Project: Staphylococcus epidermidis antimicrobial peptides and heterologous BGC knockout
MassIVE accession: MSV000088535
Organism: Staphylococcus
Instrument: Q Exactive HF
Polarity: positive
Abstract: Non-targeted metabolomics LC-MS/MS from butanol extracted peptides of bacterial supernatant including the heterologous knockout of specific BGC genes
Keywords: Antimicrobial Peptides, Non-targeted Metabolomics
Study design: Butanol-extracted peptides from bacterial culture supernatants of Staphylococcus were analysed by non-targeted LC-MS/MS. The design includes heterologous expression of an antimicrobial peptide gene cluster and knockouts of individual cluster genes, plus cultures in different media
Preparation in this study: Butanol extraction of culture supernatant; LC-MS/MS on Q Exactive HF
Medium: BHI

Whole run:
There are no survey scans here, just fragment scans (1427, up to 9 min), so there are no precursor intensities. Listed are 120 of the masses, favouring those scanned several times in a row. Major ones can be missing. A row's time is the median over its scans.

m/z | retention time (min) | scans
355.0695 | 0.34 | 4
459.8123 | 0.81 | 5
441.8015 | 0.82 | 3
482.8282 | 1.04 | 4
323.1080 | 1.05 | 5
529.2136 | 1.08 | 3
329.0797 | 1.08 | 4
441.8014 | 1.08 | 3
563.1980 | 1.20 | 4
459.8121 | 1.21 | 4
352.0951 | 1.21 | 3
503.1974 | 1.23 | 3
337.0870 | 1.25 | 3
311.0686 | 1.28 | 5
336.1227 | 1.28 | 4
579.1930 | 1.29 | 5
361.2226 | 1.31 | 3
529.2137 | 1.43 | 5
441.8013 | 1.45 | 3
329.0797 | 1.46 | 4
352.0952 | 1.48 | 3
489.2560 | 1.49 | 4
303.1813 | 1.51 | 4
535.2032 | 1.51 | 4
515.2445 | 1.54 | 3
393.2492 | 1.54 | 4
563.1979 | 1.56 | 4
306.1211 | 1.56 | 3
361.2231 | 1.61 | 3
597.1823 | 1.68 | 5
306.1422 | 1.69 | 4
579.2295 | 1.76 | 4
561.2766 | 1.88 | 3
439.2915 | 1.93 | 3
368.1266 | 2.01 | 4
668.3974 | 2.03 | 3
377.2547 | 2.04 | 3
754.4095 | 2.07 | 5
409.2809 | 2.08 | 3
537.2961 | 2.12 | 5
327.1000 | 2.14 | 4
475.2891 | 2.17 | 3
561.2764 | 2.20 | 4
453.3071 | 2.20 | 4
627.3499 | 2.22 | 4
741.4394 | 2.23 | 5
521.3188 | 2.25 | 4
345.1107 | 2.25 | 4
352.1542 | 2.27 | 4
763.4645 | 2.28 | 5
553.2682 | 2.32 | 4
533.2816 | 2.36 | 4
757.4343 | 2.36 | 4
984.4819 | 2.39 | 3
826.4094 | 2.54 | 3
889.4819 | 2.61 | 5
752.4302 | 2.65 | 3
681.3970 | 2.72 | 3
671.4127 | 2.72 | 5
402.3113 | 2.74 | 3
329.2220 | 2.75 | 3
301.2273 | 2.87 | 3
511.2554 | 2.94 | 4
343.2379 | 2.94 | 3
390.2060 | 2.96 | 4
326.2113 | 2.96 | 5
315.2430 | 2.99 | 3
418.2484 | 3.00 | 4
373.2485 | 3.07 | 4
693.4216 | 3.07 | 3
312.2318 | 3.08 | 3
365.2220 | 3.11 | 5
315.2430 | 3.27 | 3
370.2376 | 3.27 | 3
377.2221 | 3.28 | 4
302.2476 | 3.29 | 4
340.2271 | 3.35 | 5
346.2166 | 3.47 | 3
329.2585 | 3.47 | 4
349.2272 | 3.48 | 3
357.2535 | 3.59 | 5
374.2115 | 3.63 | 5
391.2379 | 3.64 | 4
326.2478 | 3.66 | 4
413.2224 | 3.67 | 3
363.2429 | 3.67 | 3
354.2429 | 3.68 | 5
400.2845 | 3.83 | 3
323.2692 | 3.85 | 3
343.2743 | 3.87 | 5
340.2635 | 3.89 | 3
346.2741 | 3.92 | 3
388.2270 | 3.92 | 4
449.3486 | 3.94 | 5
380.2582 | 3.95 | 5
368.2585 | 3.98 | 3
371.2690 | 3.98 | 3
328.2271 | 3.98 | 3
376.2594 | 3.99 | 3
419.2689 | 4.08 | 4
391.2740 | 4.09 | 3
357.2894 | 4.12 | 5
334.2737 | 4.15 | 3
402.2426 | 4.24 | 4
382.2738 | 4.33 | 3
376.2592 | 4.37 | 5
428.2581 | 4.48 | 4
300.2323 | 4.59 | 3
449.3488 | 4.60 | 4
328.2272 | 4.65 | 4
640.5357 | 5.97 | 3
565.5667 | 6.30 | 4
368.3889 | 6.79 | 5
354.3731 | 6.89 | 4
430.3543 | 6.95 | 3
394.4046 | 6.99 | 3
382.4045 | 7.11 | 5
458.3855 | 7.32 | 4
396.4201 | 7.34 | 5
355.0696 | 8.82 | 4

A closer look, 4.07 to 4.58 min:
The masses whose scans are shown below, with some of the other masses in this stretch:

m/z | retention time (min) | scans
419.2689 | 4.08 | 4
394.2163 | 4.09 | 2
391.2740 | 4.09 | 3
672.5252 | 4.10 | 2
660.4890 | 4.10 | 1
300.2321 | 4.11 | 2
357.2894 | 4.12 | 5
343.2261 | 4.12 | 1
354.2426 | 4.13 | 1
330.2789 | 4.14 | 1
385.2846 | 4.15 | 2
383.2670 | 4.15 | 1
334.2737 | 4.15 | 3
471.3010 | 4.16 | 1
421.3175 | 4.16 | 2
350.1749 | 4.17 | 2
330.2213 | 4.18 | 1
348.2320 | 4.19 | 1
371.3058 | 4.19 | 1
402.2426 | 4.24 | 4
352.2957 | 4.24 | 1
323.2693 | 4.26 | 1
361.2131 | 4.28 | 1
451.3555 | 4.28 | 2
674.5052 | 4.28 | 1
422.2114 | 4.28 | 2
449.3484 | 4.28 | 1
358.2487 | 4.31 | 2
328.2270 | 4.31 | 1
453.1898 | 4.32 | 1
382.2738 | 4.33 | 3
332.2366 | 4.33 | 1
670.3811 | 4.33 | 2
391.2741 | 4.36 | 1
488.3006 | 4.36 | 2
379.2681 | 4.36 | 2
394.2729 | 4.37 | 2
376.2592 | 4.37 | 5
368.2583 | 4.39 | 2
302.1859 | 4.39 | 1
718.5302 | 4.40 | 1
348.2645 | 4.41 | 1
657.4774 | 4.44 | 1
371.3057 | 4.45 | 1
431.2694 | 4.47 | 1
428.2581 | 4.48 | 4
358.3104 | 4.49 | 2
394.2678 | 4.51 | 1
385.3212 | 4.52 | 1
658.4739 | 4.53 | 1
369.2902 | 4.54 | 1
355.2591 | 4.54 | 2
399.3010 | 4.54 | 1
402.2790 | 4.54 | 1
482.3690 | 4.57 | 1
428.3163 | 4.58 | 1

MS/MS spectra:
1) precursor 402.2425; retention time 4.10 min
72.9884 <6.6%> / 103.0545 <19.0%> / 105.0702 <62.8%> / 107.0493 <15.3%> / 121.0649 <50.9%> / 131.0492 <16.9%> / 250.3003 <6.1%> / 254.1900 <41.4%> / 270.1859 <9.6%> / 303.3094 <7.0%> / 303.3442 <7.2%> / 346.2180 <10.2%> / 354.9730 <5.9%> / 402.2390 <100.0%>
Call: Fragments with one fitting formula: 131.0492 C9H7O+, 121.0649 C8H9O+, 107.0493 C7H7O+, 105.0702 C8H9+, 103.0545 C8H7+.

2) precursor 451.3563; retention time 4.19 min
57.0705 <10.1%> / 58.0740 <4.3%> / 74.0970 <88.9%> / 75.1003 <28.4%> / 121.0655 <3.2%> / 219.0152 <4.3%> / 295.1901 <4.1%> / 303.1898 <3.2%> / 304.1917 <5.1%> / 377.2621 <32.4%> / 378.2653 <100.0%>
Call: Fragments with one fitting formula: 74.0970 C4H12N+, 57.0705 C4H9+.

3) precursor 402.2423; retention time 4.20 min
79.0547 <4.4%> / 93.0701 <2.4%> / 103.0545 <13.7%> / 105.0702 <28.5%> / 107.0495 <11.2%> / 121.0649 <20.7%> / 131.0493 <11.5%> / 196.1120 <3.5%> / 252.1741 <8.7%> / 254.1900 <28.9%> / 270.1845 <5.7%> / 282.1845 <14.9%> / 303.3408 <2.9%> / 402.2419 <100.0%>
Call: Best ion formula, uncertain: C27H32NO2+. Confidence 0.66.
Fragment ions:
79.0547: C6H7+
93.0701: C7H9+
103.0545: C8H7+
105.0702: C8H9+
107.0495: C7H7O+
121.0649: C8H9O+
131.0493: C9H7O+
196.1120: C14H14N+
402.2419: precursor

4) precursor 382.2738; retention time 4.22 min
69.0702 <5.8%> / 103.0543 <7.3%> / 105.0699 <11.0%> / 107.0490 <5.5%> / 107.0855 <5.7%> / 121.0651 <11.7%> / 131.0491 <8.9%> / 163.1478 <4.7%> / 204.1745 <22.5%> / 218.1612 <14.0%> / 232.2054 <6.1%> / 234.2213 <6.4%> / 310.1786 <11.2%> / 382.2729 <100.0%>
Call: The ion is C25H36NO2+. Confidence 0.98.
Fragment ions:
69.0702: C5H9+
103.0543: C8H7+
105.0699: C8H9+
107.0490: C7H7O+
107.0855: C8H11+
121.0651: C8H9O+
131.0491: C9H7O+
163.1478: C12H19+
204.1745: C14H22N+
234.2213: C16H28N+
382.2729: precursor

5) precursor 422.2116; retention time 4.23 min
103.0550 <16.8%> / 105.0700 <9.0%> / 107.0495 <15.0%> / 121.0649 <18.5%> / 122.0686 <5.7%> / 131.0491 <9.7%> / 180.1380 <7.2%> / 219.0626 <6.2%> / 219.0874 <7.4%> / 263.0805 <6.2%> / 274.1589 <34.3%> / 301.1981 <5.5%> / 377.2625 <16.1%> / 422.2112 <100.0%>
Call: Fragments with one fitting formula: 131.0491 C9H7O+, 121.0649 C8H9O+, 107.0495 C7H7O+, 105.0700 C8H9+.

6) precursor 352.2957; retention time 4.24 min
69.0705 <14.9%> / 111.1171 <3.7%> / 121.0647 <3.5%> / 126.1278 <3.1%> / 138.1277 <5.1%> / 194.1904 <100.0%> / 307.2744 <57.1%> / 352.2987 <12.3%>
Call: The ion is C20H38N3O2+. Confidence 0.99. Likely class: Carboxylic acids and derivatives.
Fragment ions:
69.0705: C5H9+
138.1277: C9H16N+
194.1904: C13H24N+
307.2744: C19H35N2O+ loss of CH3NO
352.2987: precursor

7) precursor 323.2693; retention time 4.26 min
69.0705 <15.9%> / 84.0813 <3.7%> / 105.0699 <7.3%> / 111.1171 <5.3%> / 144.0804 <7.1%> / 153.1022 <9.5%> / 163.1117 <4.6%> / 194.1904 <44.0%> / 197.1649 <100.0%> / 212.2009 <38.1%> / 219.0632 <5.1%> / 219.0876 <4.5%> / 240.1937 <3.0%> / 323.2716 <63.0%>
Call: The ion is C19H35N2O2+. Confidence 0.90.
Fragment ions:
69.0705: C5H9+
105.0699: C8H9+
111.1171: C8H15+
144.0804: C10H10N+
153.1022: C8H13N2O+
163.1117: C11H15O+
194.1904: C13H24N+
197.1649: C11H21N2O+
212.2009: C13H26NO+
323.2716: precursor

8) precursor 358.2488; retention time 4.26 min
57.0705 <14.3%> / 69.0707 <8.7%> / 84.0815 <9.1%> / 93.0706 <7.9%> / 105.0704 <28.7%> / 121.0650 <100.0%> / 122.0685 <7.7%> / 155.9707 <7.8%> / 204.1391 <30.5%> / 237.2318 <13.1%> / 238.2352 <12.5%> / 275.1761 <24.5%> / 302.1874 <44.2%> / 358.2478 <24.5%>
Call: Likely formula C21H31N3O2 ([M+H]+, ion C21H32N3O2+). A better scan would help confirm this. Confidence 0.86.
Fragment ions:
57.0705: C4H9+
69.0707: C5H9+
84.0815: C5H10N+
93.0706: C7H9+
105.0704: C8H9+
121.0650: C8H9O+
204.1391: C13H18NO+
275.1761: C16H23N2O2+ loss of C5H9N
302.1874: C17H24N3O2+ loss of C4H8
358.2478: precursor

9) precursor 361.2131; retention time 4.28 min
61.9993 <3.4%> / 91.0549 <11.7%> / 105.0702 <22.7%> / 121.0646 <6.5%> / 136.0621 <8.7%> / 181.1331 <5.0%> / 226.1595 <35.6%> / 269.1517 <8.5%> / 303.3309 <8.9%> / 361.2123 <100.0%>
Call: Fragments with one fitting formula: 136.0621 C5H6N5+, 105.0702 C8H9+, 91.0549 C7H7+. Commonly read as 136.0621 (protonated adenine), 91.0549 (benzyl or tropylium), though other structures fit. Ranked ion formulas (unconfirmed): C21H25N6+, score 0.15.

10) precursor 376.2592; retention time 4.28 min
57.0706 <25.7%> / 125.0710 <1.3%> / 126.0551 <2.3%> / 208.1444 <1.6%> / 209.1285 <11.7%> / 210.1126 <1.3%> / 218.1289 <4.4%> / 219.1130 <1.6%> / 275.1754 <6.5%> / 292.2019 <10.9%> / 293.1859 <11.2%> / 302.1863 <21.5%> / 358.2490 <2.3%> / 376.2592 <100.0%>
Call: [M+H]+ of C21H33N3O3, probably CC(C)(C)C(=O)Nc1cc(NC(=O)C(C)(C)C)cc(NC(=O)C(C)(C)C)c1. Confidence 0.75. Likely class: Benzene and substituted derivatives.
Fragment ions:
57.0706: C4H9+ from *C(C)(C)C
125.0710: C6H9N2O+
126.0551: C6H8NO2+
208.1444: C11H18N3O+
209.1285: C11H17N2O2+
210.1126: C11H16NO3+
218.1289: C12H16N3O+
219.1130: C12H15N2O2+
275.1754: C16H23N2O2+ from *c1cc(NC(=O)C(C)(C)C)cc(NC(=O)C(C)(C)C)c1
292.2019: C16H26N3O2+ from *Nc1cc(NC(=O)C(C)(C)C)cc(NC(=O)C(C)(C)C)c1
293.1859: C16H25N2O3+ loss of C5H9N
302.1863: C17H24N3O2+ loss of C4H10O
358.2490: C21H32N3O2+ loss of H2O
376.2592: precursor
Possible structures for C21H33N3O3 [M+H]+ (probability):
CC(C)(C)C(=O)Nc1cc(NC(=O)C(C)(C)C)cc(NC(=O)C(C)(C)C)c1 (0.75)
something else (0.25)

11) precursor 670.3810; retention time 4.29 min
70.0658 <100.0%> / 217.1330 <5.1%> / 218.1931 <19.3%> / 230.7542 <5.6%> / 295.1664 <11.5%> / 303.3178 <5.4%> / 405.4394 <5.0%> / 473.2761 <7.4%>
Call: Likely formula C35H51N5O8 ([M+H]+, ion C35H52N5O8+). Confidence 0.96.
Fragment ions:
70.0658: C4H8N+
295.1664: C15H23N2O4+
473.2761: C25H37N4O5+

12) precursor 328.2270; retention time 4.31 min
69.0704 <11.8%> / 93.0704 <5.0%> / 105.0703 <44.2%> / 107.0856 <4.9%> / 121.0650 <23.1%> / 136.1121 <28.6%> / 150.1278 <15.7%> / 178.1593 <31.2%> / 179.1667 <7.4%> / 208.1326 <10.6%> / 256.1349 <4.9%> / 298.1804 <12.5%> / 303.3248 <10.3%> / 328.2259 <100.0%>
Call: Ranked ion formulas (unconfirmed): C21H30NO2+, score 0.88. If right, neutral C21H29NO2, [M+H]+. Under C21H30NO2+: peaks explained: 298.1804 C19H24NO2+, 256.1349 C16H18NO2+, 178.1593 C12H20N+, 150.1278 C10H16N+, 136.1121 C9H14N+, 121.0650 C8H9O+, 107.0856 C8H11+, 105.0703 C8H9+, 93.0704 C7H9+, 69.0704 C5H9+.

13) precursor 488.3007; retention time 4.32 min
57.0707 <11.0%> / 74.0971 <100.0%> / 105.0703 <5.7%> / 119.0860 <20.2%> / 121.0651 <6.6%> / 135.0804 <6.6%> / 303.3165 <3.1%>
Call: Ranked ion formulas (unconfirmed): C28H42NO6+, score 0.87. Under C28H42NO6+: assigned ions: 135.0804 C9H11O+, 121.0651 C8H9O+, 119.0860 C9H11+, 105.0703 C8H9+, 74.0971 C4H12N+, 57.0707 C4H9+.

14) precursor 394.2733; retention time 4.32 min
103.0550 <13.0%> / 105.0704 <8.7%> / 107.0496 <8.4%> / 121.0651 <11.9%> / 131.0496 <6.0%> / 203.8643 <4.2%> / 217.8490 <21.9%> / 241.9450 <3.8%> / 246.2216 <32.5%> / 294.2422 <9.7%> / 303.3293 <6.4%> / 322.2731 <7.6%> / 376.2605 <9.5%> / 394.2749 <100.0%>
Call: The ion is C26H36NO2+. Confidence 0.99.
Fragment ions:
103.0550: C8H7+
105.0704: C8H9+
107.0496: C7H7O+
121.0651: C8H9O+
131.0496: C9H7O+
246.2216: C17H28N+
394.2749: precursor

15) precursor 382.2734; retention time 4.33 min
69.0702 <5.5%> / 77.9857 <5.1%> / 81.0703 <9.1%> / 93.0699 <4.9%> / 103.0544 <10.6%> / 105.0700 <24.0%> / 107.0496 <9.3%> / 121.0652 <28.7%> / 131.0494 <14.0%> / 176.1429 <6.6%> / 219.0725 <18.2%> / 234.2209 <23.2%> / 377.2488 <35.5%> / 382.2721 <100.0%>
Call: Fragments with one fitting formula: 121.0652 C8H9O+, 107.0496 C7H7O+, 105.0700 C8H9+, 103.0544 C8H7+, 93.0699 C7H9+, 81.0703 C6H9+, 69.0702 C5H9+.

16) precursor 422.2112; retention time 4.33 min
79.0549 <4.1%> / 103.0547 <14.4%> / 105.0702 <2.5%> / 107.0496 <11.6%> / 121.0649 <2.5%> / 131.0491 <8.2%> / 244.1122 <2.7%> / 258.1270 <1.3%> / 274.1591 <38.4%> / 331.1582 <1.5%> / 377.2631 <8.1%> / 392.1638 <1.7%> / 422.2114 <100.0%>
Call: Best formula C29H27NO2 as [M+H]+; not identified further.
Fragment ions:
79.0549: C6H7+
103.0547: C8H7+
105.0702: C8H9+
107.0496: C7H7O+
121.0649: C8H9O+
131.0491: C9H7O+
244.1122: C18H14N+
274.1591: C20H20N+
422.2114: precursor

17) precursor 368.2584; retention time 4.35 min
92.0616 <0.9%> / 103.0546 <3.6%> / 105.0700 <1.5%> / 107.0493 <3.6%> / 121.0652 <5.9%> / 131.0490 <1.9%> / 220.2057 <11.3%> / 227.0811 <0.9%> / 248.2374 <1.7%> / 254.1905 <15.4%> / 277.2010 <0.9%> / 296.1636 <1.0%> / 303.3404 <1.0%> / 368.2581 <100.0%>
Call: Best ion formula, uncertain: C24H34NO2+. Confidence 0.89.
Fragment ions:
103.0546: C8H7+
105.0700: C8H9+
107.0493: C7H7O+
121.0652: C8H9O+
131.0490: C9H7O+
220.2057: C15H26N+
248.2374: C17H30N+
254.1905: C18H24N+
368.2581: precursor

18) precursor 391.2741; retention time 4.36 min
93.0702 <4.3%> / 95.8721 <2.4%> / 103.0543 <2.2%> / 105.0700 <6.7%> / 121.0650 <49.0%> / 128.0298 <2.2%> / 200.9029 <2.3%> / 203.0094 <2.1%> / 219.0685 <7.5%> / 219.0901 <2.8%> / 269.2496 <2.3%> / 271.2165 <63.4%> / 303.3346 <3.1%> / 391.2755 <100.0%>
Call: The ion is C26H35N2O+.

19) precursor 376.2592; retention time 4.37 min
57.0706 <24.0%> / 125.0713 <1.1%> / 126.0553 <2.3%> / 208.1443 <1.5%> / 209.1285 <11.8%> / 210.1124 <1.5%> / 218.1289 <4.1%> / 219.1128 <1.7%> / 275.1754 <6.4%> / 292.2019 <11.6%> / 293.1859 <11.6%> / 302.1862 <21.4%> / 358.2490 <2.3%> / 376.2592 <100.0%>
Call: [M+H]+ of C21H33N3O3, probably CC(C)(C)C(=O)Nc1cc(NC(=O)C(C)(C)C)cc(NC(=O)C(C)(C)C)c1. Confidence 0.75.
Fragment ions:
57.0706: C4H9+ from *C(C)(C)C
125.0713: C6H9N2O+
126.0553: C6H8NO2+
208.1443: C11H18N3O+
209.1285: C11H17N2O2+
210.1124: C11H16NO3+
218.1289: C12H16N3O+
219.1128: C12H15N2O2+
275.1754: C16H23N2O2+ from *c1cc(NC(=O)C(C)(C)C)cc(NC(=O)C(C)(C)C)c1
292.2019: C16H26N3O2+ from *Nc1cc(NC(=O)C(C)(C)C)cc(NC(=O)C(C)(C)C)c1
293.1859: C16H25N2O3+ loss of C5H9N
302.1862: C17H24N3O2+ loss of C4H10O
358.2490: C21H32N3O2+ loss of H2O
376.2592: precursor
Possible structures for C21H33N3O3 [M+H]+ (probability):
CC(C)(C)C(=O)Nc1cc(NC(=O)C(C)(C)C)cc(NC(=O)C(C)(C)C)c1 (0.75)
something else (0.25)

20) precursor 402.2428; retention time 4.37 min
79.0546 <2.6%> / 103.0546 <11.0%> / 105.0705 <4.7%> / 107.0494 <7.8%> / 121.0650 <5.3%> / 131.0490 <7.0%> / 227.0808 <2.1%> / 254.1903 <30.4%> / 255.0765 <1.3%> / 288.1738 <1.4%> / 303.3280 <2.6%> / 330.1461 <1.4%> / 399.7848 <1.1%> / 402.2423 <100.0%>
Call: Best ion formula, uncertain: C27H32NO2+. Confidence 0.66.
Fragment ions:
79.0546: C6H7+
103.0546: C8H7+
105.0705: C8H9+
107.0494: C7H7O+
121.0650: C8H9O+
131.0490: C9H7O+
254.1903: C18H24N+
402.2423: precursor

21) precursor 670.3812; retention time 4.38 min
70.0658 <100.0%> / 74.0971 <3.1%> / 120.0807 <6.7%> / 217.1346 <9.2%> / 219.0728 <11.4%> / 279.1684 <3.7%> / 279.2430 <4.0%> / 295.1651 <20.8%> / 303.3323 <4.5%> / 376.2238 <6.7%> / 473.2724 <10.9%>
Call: Likely formula C35H51N5O8 ([M+H]+, ion C35H52N5O8+). Confidence 0.97.
Fragment ions:
70.0658: C4H8N+
120.0807: C8H10N+
217.1346: C13H17N2O+
219.0728: C6H11N4O5+
376.2238: C20H30N3O4+

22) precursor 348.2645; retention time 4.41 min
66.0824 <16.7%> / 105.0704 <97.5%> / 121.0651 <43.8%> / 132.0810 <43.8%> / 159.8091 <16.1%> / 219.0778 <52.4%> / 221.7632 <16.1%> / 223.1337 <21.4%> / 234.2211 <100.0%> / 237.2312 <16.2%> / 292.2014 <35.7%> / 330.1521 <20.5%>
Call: Likely formula C20H33N3O2 ([M+H]+, ion C20H34N3O2+).

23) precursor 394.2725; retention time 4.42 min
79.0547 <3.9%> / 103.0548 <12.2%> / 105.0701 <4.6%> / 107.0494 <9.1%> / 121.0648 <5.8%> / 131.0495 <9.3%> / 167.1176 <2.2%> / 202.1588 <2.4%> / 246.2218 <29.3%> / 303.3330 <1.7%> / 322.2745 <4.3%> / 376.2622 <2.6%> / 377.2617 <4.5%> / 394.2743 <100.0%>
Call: The ion is C26H36NO2+. Confidence 0.99.
Fragment ions:
79.0547: C6H7+
103.0548: C8H7+
105.0701: C8H9+
107.0494: C7H7O+
121.0648: C8H9O+
131.0495: C9H7O+
202.1588: C14H20N+
246.2218: C17H28N+
394.2743: precursor

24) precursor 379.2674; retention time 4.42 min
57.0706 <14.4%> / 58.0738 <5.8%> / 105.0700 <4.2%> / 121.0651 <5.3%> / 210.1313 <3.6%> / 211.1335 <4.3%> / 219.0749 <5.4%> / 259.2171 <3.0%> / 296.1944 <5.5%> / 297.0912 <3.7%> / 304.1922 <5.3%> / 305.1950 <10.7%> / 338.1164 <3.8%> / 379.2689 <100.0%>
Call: Fragments with one fitting formula: 121.0651 C8H9O+, 105.0700 C8H9+.

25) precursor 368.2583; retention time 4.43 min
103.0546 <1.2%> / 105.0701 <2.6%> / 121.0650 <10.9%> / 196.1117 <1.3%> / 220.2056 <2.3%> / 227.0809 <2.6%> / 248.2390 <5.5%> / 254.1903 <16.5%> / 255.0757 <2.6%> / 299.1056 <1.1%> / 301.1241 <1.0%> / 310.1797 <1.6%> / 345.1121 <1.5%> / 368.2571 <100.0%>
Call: Fragments with one fitting formula: 121.0650 C8H9O+, 105.0701 C8H9+, 103.0546 C8H7+.

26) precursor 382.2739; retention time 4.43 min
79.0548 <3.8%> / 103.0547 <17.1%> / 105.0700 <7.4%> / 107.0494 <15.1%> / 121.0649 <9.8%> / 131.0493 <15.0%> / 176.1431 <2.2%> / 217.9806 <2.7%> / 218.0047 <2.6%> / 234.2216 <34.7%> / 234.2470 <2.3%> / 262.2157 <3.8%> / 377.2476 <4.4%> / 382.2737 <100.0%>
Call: The ion is C25H36NO2+. Confidence 0.99.
Fragment ions:
79.0548: C6H7+
103.0547: C8H7+
105.0700: C8H9+
107.0494: C7H7O+
121.0649: C8H9O+
131.0493: C9H7O+
176.1431: C12H18N+
234.2216: C16H28N+
382.2737: precursor

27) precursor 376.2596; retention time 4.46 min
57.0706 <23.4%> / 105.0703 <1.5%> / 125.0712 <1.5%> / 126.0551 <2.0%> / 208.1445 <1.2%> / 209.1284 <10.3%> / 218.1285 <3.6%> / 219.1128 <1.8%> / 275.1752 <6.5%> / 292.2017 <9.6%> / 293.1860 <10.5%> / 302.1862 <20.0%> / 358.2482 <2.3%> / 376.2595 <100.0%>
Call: [M+H]+ of C21H33N3O3, probably CC(C)(C)C(=O)Nc1cc(NC(=O)C(C)(C)C)cc(NC(=O)C(C)(C)C)c1. Confidence 0.75.
Fragment ions:
57.0706: C4H9+ from *C(C)(C)C
105.0703: C8H9+
125.0712: C6H9N2O+
126.0551: C6H8NO2+
208.1445: C11H18N3O+
209.1284: C11H17N2O2+
218.1285: C12H16N3O+
219.1128: C12H15N2O2+
275.1752: C16H23N2O2+ from *c1cc(NC(=O)C(C)(C)C)cc(NC(=O)C(C)(C)C)c1
293.1860: C16H25N2O3+ loss of C5H9N
302.1862: C17H24N3O2+ loss of C4H10O
376.2595: precursor
Possible structures for C21H33N3O3 [M+H]+ (probability):
CC(C)(C)C(=O)Nc1cc(NC(=O)C(C)(C)C)cc(NC(=O)C(C)(C)C)c1 (0.75)
something else (0.25)

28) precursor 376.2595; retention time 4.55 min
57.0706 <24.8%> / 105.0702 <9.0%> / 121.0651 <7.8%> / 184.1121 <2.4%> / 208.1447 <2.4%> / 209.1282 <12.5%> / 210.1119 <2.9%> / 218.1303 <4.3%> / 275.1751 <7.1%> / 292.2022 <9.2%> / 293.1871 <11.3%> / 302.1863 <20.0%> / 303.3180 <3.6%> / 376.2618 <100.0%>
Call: [M+H]+ of C21H33N3O3, probably CC(C)(C)C(=O)Nc1cc(NC(=O)C(C)(C)C)cc(NC(=O)C(C)(C)C)c1. Confidence 0.72.
Fragment ions:
57.0706: C4H9+ from *C(C)(C)C
105.0702: C8H9+
121.0651: C8H9O+
184.1121: C13H14N+
208.1447: C11H18N3O+
209.1282: C11H17N2O2+
292.2022: C16H26N3O2+ from *Nc1cc(NC(=O)C(C)(C)C)cc(NC(=O)C(C)(C)C)c1
293.1871: C16H25N2O3+ loss of C5H9N
302.1863: C17H24N3O2+ loss of C4H10O
376.2618: precursor
Possible structures for C21H33N3O3 [M+H]+ (probability):
CC(C)(C)C(=O)Nc1cc(NC(=O)C(C)(C)C)cc(NC(=O)C(C)(C)C)c1 (0.72)
something else (0.28)

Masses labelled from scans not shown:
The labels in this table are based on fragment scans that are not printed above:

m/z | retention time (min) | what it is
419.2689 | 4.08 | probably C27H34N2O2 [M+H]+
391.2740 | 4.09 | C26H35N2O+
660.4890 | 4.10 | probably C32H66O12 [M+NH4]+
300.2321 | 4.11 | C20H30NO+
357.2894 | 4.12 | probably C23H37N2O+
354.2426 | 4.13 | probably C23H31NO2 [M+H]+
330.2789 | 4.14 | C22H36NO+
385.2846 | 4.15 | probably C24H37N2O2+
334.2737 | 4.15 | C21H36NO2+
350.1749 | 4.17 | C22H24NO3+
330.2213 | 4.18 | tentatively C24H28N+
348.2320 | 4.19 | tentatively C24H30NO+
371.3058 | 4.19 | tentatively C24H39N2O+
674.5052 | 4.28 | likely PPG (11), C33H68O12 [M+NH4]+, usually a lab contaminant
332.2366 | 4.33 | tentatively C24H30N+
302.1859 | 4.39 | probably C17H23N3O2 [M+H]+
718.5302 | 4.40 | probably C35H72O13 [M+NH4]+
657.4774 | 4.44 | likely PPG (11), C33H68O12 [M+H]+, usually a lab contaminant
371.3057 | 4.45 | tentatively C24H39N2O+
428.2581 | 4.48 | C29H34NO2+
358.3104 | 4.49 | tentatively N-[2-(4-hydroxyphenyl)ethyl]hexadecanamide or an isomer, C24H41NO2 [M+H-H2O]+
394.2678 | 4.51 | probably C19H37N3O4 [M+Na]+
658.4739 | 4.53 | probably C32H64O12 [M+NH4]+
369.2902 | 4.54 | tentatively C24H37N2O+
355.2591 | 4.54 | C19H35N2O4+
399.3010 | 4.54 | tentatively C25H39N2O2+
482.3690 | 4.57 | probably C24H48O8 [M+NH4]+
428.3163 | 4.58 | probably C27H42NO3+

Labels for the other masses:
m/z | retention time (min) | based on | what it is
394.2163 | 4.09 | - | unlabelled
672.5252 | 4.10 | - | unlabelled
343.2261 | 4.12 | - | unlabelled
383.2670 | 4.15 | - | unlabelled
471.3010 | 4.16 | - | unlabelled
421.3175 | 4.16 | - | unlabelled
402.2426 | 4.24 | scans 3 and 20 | tentatively C27H32NO2+
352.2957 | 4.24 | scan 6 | C20H38N3O2+
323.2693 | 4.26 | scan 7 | C19H35N2O2+
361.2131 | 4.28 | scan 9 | unlabelled
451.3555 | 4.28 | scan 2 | unlabelled
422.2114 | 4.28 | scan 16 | probably C29H27NO2 [M+H]+
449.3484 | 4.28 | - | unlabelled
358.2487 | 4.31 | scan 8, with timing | probably [M+H-H2O]+ of the molecule that gives 376.2592 (C21H33N3O3), usually a lab contaminant
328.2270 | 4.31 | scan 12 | unlabelled
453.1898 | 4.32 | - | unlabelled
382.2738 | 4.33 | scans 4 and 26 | C25H36NO2+
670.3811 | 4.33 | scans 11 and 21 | probably C35H51N5O8 [M+H]+
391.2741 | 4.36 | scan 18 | probably C26H35N2O+
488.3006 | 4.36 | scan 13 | unlabelled
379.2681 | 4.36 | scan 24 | unlabelled
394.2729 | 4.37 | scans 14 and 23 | C26H36NO2+
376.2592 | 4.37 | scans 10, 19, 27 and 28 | likely CC(C)(C)C(=O)Nc1cc(NC(=O)C(C)(C)C)cc(NC(=O)C(C)(C)C)c1, C21H33N3O3 [M+H]+, usually a lab contaminant
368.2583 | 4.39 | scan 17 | tentatively C24H34NO2+
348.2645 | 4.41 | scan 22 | probably C20H33N3O2 [M+H]+
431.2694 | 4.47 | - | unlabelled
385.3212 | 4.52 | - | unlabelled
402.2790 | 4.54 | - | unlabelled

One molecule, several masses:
- At 4.37 min, 2 masses probably come from one molecule, likely CC(C)(C)C(=O)Nc1cc(NC(=O)C(C)(C)C)cc(NC(=O)C(C)(C)C)c1 (C21H33N3O3), usually a lab contaminant: 376.2592 [M+H]+ and 358.2487 [M+H-H2O]+.